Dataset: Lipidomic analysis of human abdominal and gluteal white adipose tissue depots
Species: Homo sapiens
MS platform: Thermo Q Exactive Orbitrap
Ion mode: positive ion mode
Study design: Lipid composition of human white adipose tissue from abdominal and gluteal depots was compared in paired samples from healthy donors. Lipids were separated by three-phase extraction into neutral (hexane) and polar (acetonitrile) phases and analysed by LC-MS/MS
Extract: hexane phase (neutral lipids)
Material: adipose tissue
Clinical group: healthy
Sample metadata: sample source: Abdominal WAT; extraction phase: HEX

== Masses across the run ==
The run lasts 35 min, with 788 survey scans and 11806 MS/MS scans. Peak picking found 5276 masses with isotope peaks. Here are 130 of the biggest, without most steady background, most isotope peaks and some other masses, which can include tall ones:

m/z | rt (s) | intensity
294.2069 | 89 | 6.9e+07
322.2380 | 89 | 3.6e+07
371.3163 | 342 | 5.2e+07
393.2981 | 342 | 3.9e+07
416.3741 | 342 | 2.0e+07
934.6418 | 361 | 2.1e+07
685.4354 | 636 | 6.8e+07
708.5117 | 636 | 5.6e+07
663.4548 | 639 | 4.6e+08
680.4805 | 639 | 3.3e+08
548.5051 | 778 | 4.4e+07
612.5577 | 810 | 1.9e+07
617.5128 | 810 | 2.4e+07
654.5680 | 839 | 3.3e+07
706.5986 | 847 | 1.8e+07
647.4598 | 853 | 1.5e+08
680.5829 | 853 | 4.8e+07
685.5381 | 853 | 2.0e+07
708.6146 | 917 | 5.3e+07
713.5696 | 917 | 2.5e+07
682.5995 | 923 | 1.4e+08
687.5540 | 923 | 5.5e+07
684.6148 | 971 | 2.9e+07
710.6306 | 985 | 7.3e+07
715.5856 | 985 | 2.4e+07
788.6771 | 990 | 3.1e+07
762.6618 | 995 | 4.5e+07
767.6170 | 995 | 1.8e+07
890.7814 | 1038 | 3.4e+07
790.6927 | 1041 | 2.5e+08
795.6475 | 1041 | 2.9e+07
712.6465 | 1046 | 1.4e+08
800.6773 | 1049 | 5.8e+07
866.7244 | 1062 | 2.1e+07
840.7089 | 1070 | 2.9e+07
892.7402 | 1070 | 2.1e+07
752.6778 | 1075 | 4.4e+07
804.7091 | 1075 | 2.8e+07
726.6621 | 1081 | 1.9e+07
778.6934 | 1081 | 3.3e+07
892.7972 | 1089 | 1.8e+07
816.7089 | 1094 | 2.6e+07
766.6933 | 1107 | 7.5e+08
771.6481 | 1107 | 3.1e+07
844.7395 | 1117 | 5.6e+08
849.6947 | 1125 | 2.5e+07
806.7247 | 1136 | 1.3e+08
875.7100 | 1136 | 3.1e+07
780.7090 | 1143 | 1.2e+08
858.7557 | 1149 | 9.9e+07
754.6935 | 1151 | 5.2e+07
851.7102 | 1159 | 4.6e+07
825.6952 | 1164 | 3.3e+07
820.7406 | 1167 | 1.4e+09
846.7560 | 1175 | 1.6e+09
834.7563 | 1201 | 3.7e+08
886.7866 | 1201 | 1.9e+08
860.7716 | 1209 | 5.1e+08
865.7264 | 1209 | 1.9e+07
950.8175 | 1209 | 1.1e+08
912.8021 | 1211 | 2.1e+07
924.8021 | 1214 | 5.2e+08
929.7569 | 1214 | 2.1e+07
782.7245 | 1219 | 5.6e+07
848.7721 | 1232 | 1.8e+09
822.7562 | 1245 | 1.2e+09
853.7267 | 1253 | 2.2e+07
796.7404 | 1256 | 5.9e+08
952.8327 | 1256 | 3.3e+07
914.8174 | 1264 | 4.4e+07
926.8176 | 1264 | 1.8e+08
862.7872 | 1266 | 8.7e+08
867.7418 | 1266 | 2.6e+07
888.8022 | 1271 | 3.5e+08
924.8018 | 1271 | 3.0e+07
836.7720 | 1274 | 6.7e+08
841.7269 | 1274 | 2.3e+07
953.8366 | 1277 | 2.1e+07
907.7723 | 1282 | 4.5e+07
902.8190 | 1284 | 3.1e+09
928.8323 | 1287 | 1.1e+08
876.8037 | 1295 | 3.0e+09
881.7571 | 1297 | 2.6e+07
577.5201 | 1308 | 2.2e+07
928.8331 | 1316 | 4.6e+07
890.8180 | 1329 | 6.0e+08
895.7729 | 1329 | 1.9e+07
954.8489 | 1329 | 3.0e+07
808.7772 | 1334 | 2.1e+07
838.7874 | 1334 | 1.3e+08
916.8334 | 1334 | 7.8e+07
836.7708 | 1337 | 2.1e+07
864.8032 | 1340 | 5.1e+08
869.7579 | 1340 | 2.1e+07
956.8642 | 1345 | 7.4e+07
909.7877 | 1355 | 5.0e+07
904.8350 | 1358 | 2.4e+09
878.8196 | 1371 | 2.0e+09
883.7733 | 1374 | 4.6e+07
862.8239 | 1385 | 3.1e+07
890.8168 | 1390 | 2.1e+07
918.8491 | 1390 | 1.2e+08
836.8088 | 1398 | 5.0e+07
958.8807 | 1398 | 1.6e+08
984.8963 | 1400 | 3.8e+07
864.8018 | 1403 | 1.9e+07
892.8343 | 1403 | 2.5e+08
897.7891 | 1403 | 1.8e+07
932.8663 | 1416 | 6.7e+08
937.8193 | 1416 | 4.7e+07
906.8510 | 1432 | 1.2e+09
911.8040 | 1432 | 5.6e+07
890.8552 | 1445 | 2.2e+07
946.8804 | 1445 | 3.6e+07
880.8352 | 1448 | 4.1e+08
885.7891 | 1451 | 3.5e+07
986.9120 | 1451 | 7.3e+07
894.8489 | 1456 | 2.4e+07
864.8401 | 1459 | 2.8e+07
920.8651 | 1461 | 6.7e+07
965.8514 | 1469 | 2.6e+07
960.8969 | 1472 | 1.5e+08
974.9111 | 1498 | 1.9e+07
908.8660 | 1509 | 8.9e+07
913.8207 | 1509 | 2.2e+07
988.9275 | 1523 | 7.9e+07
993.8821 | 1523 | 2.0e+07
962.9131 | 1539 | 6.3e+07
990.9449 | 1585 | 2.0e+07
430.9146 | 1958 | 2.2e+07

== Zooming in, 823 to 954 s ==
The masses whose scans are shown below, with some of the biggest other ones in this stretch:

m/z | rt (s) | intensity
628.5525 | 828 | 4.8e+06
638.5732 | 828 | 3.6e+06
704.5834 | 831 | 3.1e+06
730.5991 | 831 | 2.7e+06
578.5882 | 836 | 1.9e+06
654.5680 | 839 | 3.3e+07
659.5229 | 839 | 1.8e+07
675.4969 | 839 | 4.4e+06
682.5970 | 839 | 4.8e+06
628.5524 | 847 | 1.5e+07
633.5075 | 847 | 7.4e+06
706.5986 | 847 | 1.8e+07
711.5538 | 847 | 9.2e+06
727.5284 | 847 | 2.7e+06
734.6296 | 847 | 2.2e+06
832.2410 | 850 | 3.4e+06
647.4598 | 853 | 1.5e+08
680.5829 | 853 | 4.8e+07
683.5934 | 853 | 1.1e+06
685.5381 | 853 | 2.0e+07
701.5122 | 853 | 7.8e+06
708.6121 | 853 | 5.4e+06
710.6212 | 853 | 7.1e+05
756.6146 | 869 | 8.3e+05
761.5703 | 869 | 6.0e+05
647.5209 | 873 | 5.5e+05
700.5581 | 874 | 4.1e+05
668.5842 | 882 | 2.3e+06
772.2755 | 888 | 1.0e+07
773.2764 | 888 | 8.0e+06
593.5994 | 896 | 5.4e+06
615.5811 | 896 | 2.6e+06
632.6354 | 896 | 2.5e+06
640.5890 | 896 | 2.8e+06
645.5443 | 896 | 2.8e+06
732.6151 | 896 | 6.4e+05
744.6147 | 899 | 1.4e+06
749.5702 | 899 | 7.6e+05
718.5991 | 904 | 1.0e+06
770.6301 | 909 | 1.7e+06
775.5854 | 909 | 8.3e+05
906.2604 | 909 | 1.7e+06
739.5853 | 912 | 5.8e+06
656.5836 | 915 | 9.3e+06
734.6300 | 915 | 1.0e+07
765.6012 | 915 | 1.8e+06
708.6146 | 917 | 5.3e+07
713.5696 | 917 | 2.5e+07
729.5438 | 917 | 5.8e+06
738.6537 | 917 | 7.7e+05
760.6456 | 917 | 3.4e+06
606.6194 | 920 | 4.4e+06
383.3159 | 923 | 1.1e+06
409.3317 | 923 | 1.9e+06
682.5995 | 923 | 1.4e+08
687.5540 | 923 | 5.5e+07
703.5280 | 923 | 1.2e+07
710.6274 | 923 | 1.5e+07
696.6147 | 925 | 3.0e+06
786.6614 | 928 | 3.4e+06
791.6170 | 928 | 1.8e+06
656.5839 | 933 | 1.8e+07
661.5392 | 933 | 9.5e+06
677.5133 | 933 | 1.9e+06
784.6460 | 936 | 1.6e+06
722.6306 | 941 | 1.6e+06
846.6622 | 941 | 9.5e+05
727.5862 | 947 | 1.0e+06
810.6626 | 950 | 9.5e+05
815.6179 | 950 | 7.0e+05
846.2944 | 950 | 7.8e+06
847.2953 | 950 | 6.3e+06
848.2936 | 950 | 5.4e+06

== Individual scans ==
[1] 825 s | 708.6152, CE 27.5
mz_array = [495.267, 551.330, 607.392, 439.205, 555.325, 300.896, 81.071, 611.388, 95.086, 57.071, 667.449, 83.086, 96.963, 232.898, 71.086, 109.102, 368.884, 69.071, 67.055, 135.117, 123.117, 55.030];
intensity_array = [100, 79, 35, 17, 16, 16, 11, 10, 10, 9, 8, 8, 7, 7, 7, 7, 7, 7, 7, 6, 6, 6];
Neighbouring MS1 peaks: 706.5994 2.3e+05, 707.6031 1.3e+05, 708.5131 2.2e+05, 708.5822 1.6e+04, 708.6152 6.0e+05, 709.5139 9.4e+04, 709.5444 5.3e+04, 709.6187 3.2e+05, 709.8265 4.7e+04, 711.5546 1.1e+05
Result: Best ion formula, uncertain: C43H82NO6+. Much of the strong signal is not assigned to this ion.

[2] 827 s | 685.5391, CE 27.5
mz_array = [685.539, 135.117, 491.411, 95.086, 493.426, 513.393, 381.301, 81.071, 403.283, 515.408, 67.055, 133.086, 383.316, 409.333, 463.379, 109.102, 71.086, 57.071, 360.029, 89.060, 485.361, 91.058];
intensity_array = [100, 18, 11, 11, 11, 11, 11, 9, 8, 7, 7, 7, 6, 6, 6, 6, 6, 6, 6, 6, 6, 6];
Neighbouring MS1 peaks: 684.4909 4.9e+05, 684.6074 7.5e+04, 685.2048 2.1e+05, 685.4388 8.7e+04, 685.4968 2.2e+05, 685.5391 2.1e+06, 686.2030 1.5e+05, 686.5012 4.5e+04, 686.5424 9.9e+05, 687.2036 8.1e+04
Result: Likely formula C41H74O6 ([M+Na]+, ion C41H74NaO6+). Estimated probability 0.92. Likely class: Glycerolipids.

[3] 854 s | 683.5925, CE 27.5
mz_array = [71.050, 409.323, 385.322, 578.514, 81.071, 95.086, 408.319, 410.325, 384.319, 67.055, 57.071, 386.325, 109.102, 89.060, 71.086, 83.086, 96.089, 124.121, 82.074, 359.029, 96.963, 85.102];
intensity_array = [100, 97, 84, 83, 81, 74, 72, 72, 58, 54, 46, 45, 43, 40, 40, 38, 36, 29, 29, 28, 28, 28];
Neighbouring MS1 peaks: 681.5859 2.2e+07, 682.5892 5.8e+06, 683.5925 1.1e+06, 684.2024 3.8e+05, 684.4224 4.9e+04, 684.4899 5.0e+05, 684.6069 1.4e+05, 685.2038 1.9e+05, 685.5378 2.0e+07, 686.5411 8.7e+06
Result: Best ion formula, uncertain: C40H79N2O6+. Another ion of the same compound would help confirm this.

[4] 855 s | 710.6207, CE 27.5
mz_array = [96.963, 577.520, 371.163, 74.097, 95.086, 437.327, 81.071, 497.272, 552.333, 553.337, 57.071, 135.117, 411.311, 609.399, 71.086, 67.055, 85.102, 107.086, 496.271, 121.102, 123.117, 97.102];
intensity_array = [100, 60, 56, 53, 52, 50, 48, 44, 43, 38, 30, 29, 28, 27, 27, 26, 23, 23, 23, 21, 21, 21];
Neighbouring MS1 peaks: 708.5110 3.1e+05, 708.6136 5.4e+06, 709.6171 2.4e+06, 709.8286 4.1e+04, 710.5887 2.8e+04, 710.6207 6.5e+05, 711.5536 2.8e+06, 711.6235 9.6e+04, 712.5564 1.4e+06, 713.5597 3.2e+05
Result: Small ions: 95.086 C7H11+, 81.071 C6H9+, 74.097 C4H12N+, 71.086 C5H11+, 57.071 C4H9+.

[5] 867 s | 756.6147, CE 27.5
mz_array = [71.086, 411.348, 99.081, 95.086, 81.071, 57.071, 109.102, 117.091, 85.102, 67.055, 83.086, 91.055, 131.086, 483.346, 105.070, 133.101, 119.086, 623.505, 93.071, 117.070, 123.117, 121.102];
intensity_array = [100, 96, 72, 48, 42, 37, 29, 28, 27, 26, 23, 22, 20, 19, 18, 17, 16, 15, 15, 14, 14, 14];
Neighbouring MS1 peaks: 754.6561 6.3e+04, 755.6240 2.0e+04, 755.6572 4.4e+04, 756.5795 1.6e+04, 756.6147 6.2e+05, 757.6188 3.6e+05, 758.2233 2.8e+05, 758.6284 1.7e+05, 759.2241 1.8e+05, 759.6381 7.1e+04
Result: [M+NH4]+ of TG 44:6, C47H78O6 (rule-based lipid annotation).

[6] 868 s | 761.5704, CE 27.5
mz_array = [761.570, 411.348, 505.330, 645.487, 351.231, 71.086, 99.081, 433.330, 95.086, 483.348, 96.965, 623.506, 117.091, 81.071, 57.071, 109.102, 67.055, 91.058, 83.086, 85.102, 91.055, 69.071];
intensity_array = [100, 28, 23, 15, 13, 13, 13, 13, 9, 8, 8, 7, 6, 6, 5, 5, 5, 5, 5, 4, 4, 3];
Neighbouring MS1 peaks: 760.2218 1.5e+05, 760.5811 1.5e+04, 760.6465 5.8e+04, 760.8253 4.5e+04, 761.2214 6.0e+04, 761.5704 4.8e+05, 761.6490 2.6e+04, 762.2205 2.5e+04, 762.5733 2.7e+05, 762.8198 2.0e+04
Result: Appears at about the same time as scan 5, and together they fit one molecule, C47H78O6, as [M+NH4]+ there and [M+Na]+ here. So this ion is probably C47H78NaO6+.

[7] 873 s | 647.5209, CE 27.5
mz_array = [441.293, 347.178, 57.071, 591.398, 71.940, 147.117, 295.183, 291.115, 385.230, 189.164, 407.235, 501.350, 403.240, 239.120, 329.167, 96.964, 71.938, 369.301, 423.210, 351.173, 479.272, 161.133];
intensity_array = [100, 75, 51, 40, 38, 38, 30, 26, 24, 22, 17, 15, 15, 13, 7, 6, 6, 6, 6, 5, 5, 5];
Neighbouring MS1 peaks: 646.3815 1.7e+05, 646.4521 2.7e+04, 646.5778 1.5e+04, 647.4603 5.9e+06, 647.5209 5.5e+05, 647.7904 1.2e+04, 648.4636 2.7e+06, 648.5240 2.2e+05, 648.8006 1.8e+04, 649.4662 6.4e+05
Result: Composition C38H72NaO6+; not identified further. Another ion of the same compound would help confirm this. The spectrum may be mixed.

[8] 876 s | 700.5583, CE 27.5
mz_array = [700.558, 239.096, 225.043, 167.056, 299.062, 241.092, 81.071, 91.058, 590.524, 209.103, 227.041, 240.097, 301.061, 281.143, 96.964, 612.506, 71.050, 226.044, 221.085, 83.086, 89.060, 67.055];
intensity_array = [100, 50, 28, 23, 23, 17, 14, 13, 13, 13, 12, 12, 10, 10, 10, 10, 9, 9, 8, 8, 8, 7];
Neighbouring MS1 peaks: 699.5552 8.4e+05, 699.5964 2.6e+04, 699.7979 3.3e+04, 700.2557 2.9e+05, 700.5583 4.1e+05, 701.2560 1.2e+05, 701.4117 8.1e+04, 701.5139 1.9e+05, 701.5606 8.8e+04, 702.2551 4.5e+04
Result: Best ion formula, uncertain: C42H76NaO6+. What was isolated is the M+1 isotope of that ion.

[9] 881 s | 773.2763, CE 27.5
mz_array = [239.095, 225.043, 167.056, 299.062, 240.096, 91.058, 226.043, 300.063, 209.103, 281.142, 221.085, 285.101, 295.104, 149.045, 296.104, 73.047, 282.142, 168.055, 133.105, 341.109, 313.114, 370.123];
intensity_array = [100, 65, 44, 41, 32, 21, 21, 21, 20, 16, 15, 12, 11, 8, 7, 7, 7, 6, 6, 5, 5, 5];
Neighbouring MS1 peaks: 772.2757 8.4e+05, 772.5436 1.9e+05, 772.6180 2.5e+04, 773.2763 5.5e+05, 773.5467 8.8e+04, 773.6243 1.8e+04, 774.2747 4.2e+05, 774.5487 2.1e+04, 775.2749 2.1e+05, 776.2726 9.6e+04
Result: Reads as siloxane background ion. Estimated probability 0.95.

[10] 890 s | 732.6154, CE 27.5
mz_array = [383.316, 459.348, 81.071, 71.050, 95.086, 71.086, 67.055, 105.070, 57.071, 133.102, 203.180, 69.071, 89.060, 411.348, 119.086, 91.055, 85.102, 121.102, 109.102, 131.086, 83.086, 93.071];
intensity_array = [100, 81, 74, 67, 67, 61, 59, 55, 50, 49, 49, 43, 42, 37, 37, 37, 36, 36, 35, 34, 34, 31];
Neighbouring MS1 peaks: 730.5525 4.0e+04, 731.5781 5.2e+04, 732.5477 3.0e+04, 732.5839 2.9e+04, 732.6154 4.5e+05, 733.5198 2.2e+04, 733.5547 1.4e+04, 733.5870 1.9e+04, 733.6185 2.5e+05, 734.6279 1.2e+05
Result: Best ion formula, uncertain: C43H83NNaO6+. Another ion of the same compound would help confirm this. Estimated probability 0.71.

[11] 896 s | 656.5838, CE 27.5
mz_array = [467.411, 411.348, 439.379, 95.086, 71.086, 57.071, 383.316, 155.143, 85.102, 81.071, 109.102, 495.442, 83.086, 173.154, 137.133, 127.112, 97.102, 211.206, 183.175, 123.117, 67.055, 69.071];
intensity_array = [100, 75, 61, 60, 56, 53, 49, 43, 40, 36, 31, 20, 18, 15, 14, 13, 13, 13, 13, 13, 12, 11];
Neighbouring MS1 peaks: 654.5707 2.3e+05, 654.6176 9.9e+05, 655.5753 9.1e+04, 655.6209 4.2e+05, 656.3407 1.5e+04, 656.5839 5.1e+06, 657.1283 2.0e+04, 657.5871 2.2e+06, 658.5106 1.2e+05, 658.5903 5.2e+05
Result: triacylglycerol; TG 36:0; C39H74O6; [M+NH4]+.

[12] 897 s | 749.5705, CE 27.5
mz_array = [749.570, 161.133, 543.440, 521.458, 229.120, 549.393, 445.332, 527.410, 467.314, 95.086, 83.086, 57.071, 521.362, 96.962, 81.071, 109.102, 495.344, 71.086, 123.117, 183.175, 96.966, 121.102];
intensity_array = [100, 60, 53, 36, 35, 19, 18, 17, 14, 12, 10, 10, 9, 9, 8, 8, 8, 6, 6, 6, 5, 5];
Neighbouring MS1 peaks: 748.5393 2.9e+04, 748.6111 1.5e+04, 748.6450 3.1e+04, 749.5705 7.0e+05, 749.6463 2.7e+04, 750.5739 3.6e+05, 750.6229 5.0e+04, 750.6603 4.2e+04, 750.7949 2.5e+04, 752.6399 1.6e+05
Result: Best ion formula, uncertain: C46H78NaO6+.

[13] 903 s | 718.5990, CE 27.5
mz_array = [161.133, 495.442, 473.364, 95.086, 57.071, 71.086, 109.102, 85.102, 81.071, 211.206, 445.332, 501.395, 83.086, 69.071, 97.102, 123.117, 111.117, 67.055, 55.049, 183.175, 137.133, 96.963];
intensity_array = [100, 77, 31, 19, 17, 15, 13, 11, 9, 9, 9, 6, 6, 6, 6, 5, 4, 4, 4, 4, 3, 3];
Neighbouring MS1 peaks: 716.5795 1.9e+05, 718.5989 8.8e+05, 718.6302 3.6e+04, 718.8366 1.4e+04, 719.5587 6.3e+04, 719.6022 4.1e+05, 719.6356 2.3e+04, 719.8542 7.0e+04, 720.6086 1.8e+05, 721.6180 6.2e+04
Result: Best ion formula, uncertain: C44H80NO6+.

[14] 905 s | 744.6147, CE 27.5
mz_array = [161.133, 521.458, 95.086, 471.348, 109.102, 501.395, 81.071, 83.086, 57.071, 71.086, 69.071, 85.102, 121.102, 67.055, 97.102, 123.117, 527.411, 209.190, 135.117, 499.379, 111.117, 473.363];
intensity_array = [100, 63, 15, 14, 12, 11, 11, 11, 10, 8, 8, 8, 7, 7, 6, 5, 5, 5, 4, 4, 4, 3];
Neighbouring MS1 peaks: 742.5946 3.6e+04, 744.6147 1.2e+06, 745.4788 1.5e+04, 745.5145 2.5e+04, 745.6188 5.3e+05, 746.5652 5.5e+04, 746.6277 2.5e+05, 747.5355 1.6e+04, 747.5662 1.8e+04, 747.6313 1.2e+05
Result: Likely formula C46H78O6 ([M+NH4]+, ion C46H82NO6+). Estimated probability 0.80.

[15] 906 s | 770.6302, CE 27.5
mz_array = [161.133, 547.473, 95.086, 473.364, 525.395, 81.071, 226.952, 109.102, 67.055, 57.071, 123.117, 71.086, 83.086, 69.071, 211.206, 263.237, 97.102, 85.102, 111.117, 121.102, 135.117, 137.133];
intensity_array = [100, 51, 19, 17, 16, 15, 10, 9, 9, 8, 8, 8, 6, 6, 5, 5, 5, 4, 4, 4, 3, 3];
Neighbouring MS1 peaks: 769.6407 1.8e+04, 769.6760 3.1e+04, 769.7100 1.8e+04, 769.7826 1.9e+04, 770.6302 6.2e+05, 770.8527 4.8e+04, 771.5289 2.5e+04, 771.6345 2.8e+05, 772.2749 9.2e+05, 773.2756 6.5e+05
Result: Best ion formula, uncertain: C48H84NO6+.

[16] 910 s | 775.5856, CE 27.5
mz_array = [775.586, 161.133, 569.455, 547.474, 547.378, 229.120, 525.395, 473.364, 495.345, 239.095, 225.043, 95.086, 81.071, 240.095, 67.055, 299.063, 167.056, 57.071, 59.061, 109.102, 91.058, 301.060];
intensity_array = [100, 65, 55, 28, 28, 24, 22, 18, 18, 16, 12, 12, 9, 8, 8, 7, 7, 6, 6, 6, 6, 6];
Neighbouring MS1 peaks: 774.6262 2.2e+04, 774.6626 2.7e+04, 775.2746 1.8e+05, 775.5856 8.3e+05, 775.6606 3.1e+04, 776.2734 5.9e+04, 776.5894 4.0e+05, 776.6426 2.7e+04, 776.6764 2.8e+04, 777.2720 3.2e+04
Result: Best ion formula, uncertain: C48H80NaO6+.

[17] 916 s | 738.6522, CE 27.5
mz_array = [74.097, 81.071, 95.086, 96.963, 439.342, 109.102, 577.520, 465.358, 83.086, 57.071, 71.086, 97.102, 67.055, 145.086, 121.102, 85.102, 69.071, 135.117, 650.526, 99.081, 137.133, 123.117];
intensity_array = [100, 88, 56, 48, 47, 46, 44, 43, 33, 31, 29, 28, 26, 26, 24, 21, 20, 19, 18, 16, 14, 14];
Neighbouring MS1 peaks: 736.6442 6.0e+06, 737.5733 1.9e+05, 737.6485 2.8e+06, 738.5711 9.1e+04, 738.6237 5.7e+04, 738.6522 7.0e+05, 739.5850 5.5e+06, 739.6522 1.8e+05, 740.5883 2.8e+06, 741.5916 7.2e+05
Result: Small ions: 109.102 C8H13+, 95.086 C7H11+, 83.086 C6H11+, 81.071 C6H9+, 74.097 C4H12N+.

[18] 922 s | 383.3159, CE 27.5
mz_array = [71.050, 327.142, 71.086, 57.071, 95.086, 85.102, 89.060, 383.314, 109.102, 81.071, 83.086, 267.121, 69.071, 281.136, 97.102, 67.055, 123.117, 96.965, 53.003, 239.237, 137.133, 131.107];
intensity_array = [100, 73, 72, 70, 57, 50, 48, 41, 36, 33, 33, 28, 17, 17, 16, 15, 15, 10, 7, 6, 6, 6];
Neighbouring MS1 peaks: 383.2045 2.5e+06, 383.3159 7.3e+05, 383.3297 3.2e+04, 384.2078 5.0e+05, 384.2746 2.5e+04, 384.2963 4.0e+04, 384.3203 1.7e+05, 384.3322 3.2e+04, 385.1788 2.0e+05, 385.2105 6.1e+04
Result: Likely formula C23H44O5 ([M+H-H2O]+, ion C23H43O4+). Estimated probability 0.79. Likely class: Glycerolipids. The spectrum may be mixed.

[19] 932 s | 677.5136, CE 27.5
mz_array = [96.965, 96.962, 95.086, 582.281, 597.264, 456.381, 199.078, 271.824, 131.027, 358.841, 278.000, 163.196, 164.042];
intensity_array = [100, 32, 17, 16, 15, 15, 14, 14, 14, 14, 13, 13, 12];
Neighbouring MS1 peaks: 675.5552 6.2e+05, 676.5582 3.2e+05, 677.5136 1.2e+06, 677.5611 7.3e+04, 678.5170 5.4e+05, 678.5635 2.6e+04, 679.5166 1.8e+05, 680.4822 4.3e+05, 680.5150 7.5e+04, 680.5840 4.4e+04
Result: Composition C39H74KO6+; not identified further. Another ion of the same compound would help confirm this. Much of the strong signal is not assigned to this ion.

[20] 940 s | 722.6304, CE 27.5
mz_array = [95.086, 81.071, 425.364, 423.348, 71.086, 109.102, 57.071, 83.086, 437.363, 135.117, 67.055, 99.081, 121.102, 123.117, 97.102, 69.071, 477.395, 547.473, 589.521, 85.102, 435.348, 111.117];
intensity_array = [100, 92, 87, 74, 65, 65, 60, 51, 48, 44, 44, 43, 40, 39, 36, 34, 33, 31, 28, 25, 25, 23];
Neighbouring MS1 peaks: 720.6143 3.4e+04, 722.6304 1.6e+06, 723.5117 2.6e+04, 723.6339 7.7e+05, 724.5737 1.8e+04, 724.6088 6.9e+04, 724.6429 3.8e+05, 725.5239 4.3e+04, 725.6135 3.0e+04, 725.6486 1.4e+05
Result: [M+NH4]+ of TG 41:2, C44H80O6 (rule-based lipid annotation).

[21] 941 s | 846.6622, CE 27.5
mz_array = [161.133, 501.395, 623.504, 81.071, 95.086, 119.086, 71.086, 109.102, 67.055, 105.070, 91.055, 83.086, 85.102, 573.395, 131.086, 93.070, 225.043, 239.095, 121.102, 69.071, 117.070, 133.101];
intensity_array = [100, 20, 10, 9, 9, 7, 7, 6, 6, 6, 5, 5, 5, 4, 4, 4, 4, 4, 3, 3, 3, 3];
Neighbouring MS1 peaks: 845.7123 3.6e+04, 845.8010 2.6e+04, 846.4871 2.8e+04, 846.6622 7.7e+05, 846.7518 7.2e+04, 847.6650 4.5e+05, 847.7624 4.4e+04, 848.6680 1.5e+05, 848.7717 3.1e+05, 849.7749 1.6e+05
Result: Best ion formula, uncertain: C54H88NO6+.

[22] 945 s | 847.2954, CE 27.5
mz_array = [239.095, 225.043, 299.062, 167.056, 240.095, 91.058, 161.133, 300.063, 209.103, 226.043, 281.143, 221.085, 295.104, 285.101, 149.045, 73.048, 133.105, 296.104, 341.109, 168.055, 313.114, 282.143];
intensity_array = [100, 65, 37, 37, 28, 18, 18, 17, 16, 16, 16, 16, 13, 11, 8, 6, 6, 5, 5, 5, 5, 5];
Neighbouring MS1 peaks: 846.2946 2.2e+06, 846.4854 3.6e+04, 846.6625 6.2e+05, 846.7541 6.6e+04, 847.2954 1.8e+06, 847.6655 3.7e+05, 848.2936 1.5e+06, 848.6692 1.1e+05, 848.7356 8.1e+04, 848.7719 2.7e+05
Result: Reads as siloxane background ion. Estimated probability 0.95.

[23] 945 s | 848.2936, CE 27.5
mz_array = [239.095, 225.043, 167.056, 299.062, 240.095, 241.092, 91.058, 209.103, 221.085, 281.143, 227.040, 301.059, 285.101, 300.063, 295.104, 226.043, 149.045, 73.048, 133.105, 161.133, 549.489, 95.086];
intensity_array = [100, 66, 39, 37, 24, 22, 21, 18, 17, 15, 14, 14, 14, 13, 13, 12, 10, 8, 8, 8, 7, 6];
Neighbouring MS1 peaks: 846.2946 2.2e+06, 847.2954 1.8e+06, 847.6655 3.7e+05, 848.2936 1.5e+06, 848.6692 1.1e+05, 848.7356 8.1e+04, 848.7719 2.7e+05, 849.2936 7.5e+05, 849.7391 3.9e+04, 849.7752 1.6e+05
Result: Small ions: 161.133 C12H17+, 149.045 C5H9O5+, 95.086 C7H11+.

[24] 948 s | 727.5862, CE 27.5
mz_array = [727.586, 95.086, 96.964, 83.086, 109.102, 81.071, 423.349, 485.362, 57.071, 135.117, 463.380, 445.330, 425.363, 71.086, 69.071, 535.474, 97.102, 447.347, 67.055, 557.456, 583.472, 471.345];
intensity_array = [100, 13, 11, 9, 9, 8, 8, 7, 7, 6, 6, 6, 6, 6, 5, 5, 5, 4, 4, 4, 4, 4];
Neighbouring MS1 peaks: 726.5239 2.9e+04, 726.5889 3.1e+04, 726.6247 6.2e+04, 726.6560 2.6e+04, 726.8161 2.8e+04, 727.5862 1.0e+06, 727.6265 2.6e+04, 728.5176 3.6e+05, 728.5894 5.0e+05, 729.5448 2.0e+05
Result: Elutes with scan 20, and together they fit one molecule, C44H80O6, as [M+NH4]+ there and [M+Na]+ here. That would make the ion C44H80NaO6+.

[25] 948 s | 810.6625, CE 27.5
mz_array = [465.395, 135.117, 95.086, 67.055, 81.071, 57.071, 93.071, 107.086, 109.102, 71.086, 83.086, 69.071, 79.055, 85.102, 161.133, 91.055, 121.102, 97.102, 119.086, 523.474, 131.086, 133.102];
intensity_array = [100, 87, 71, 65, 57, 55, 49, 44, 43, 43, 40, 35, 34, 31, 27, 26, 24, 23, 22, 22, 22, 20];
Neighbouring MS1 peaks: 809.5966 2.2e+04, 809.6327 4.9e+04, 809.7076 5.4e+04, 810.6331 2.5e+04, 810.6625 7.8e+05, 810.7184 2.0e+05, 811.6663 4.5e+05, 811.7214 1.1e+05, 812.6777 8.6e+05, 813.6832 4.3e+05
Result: triacylglycerol; TG 48:7; C51H84O6; [M+NH4]+. Sum composition; the individual chains are not resolved.

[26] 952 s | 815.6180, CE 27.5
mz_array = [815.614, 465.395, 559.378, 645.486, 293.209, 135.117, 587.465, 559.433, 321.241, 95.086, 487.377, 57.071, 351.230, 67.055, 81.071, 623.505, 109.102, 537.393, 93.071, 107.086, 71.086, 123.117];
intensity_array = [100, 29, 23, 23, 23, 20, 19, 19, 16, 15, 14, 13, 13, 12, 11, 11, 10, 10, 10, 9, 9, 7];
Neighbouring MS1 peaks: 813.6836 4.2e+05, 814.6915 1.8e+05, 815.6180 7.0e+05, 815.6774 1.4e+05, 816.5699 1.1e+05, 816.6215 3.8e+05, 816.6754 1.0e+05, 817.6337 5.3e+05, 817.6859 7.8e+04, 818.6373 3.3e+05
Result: Appears at about the same time as scan 25, and the two masses fit one molecule, C51H84O6, as [M+NH4]+ there and [M+Na]+ here. From this scan alone: Small ions: 109.102 C8H13+, 95.086 C7H11+, 81.071 C6H9+, 67.055 C5H7+, 57.071 C4H9+.

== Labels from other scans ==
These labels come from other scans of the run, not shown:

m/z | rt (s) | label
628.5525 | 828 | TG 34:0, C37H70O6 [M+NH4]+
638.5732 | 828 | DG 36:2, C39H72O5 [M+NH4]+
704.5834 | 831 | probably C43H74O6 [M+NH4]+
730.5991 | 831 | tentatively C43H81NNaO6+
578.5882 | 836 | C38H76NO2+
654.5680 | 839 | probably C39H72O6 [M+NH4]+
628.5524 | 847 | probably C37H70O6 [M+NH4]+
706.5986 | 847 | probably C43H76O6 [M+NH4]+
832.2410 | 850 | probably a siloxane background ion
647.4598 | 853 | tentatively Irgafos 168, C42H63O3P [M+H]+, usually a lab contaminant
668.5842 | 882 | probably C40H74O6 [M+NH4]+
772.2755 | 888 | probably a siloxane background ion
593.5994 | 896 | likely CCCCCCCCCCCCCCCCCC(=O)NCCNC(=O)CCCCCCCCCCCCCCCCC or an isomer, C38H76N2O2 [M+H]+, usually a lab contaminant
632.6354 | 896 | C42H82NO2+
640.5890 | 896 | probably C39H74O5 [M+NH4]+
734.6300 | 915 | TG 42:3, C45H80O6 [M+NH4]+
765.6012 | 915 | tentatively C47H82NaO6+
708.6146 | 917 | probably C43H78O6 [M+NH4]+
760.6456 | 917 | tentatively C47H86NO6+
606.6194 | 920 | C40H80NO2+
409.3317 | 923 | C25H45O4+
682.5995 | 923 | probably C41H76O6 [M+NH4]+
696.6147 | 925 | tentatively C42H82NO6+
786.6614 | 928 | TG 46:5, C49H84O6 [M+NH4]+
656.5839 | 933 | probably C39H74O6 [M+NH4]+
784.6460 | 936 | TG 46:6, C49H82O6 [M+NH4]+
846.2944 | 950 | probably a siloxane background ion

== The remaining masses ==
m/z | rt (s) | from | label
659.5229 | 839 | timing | probably [M+Na]+ of the molecule that gives 654.5680 (C39H72O6)
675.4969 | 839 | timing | probably [M+K]+ of the molecule that gives 654.5680 (C39H72O6)
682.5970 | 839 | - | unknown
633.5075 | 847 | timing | probably [M+Na]+ of the molecule that gives 628.5524 (C37H70O6)
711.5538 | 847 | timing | probably [M+Na]+ of the molecule that gives 706.5986 (C43H76O6)
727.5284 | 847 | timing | probably [M+K]+ of the molecule that gives 706.5986 (C43H76O6)
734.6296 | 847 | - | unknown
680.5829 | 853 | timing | probably [M+NH4]+ of the molecule that gives 685.5381 (C41H74O6)
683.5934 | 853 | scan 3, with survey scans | probably an isotope peak of 680.5829, and not the ion that its scan alone suggests
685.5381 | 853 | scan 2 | probably C41H74O6 [M+Na]+
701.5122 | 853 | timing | probably [M+K]+ of the molecule that gives 685.5381 (C41H74O6)
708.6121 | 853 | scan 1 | tentatively C43H82NO6+ (the spectrum may be mixed)
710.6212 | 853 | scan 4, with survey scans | probably an isotope peak of 708.6121
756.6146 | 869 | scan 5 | TG 44:6, C47H78O6 [M+NH4]+
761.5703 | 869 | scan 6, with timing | probably [M+Na]+ of the molecule that gives 756.6146 (TG 44:6)
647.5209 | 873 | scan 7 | probably C38H72NaO6+ (the spectrum may be mixed)
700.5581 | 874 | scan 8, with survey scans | probably an isotope peak of 699.5552
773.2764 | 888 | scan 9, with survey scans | probably an isotope peak of 772.2755
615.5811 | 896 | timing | probably [M+Na]+ of the molecule that gives 593.5994 (C38H76N2O2), usually a lab contaminant
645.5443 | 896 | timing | probably [M+Na]+ of the molecule that gives 640.5890 (C39H74O5)
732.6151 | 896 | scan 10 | tentatively C43H83NNaO6+
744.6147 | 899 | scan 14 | probably C46H78O6 [M+NH4]+
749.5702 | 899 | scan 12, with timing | probably [M+Na]+ of the molecule that gives 744.6147 (C46H78O6)
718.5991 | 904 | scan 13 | tentatively C44H80NO6+
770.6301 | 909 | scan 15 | tentatively C48H84NO6+
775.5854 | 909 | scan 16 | tentatively C48H80NaO6+
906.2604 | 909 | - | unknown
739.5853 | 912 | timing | probably [M+Na]+ of the molecule that gives 734.6300 (TG 42:3)
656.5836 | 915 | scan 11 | TG 36:0, C39H74O6 [M+NH4]+
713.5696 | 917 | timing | probably [M+Na]+ of the molecule that gives 708.6146 (C43H78O6)
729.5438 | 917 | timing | probably [M+K]+ of the molecule that gives 708.6146 (C43H78O6)
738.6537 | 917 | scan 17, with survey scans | probably an isotope peak of 736.6441
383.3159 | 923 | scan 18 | probably C23H44O5 [M+H-H2O]+ (the spectrum may be mixed)
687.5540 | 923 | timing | probably [M+Na]+ of the molecule that gives 682.5995 (C41H76O6)
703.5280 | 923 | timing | probably [M+K]+ of the molecule that gives 682.5995 (C41H76O6)
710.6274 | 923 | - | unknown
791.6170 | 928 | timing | probably [M+Na]+ of the molecule that gives 786.6614 (TG 46:5)
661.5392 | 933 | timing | probably [M+Na]+ of the molecule that gives 656.5839 (C39H74O6)
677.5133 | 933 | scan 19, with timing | probably [M+K]+ of the molecule that gives 656.5839 (C39H74O6)
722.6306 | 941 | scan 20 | TG 41:2, C44H80O6 [M+NH4]+
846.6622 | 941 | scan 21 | tentatively C54H88NO6+
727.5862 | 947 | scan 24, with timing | probably [M+Na]+ of the molecule that gives 722.6306 (TG 41:2)
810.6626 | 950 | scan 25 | TG 48:7, C51H84O6 [M+NH4]+
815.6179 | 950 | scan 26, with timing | probably [M+Na]+ of the molecule that gives 810.6626 (TG 48:7)
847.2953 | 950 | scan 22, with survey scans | probably an isotope peak of 846.2944
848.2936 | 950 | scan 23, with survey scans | probably an isotope peak of 846.2944

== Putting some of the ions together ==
- At 839 s, 3 masses probably come from one molecule, C39H72O6: 654.5680 [M+NH4]+, 659.5229 [M+Na]+ and 675.4969 [M+K]+.
- At 847 s, 3 masses probably come from one molecule, C43H76O6: 706.5986 [M+NH4]+, 711.5538 [M+Na]+ and 727.5284 [M+K]+.
- At 847 s, 2 masses probably come from one molecule, C37H70O6: 628.5524 [M+NH4]+ and 633.5075 [M+Na]+.
- At 853 s, 3 masses probably come from one molecule, C41H74O6: 685.5381 [M+Na]+, 680.5829 [M+NH4]+ and 701.5122 [M+K]+.
- At 869 s, 2 masses probably come from one molecule, TG 44:6 (C47H78O6): 756.6146 [M+NH4]+ and 761.5703 [M+Na]+.
- At 896 s, 2 masses probably come from one molecule, likely CCCCCCCCCCCCCCCCCC(=O)NCCNC(=O)CCCCCCCCCCCCCCCCC or an isomer (C38H76N2O2), usually a lab contaminant: 593.5994 [M+H]+ and 615.5811 [M+Na]+.
- At 896 s, 2 masses probably come from one molecule, C39H74O5: 640.5890 [M+NH4]+ and 645.5443 [M+Na]+.
- At 899 s, 2 masses probably come from one molecule, C46H78O6: 744.6147 [M+NH4]+ and 749.5702 [M+Na]+.
- At 915 s, 2 masses probably come from one molecule, TG 42:3 (C45H80O6): 734.6300 [M+NH4]+ and 739.5853 [M+Na]+.
- At 917 s, 3 masses probably come from one molecule, C43H78O6: 708.6146 [M+NH4]+, 713.5696 [M+Na]+ and 729.5438 [M+K]+.
- At 923 s, 3 masses probably come from one molecule, C41H76O6: 682.5995 [M+NH4]+, 687.5540 [M+Na]+ and 703.5280 [M+K]+.
- At 928 s, 2 masses probably come from one molecule, TG 46:5 (C49H84O6): 786.6614 [M+NH4]+ and 791.6170 [M+Na]+.
- At 933 s, 3 masses probably come from one molecule, C39H74O6: 656.5839 [M+NH4]+, 661.5392 [M+Na]+ and 677.5133 [M+K]+.
- At 941 s, 2 masses probably come from one molecule, TG 41:2 (C44H80O6): 722.6306 [M+NH4]+ and 727.5862 [M+Na]+.
- At 950 s, 2 masses probably come from one molecule, TG 48:7 (C51H84O6): 810.6626 [M+NH4]+ and 815.6179 [M+Na]+.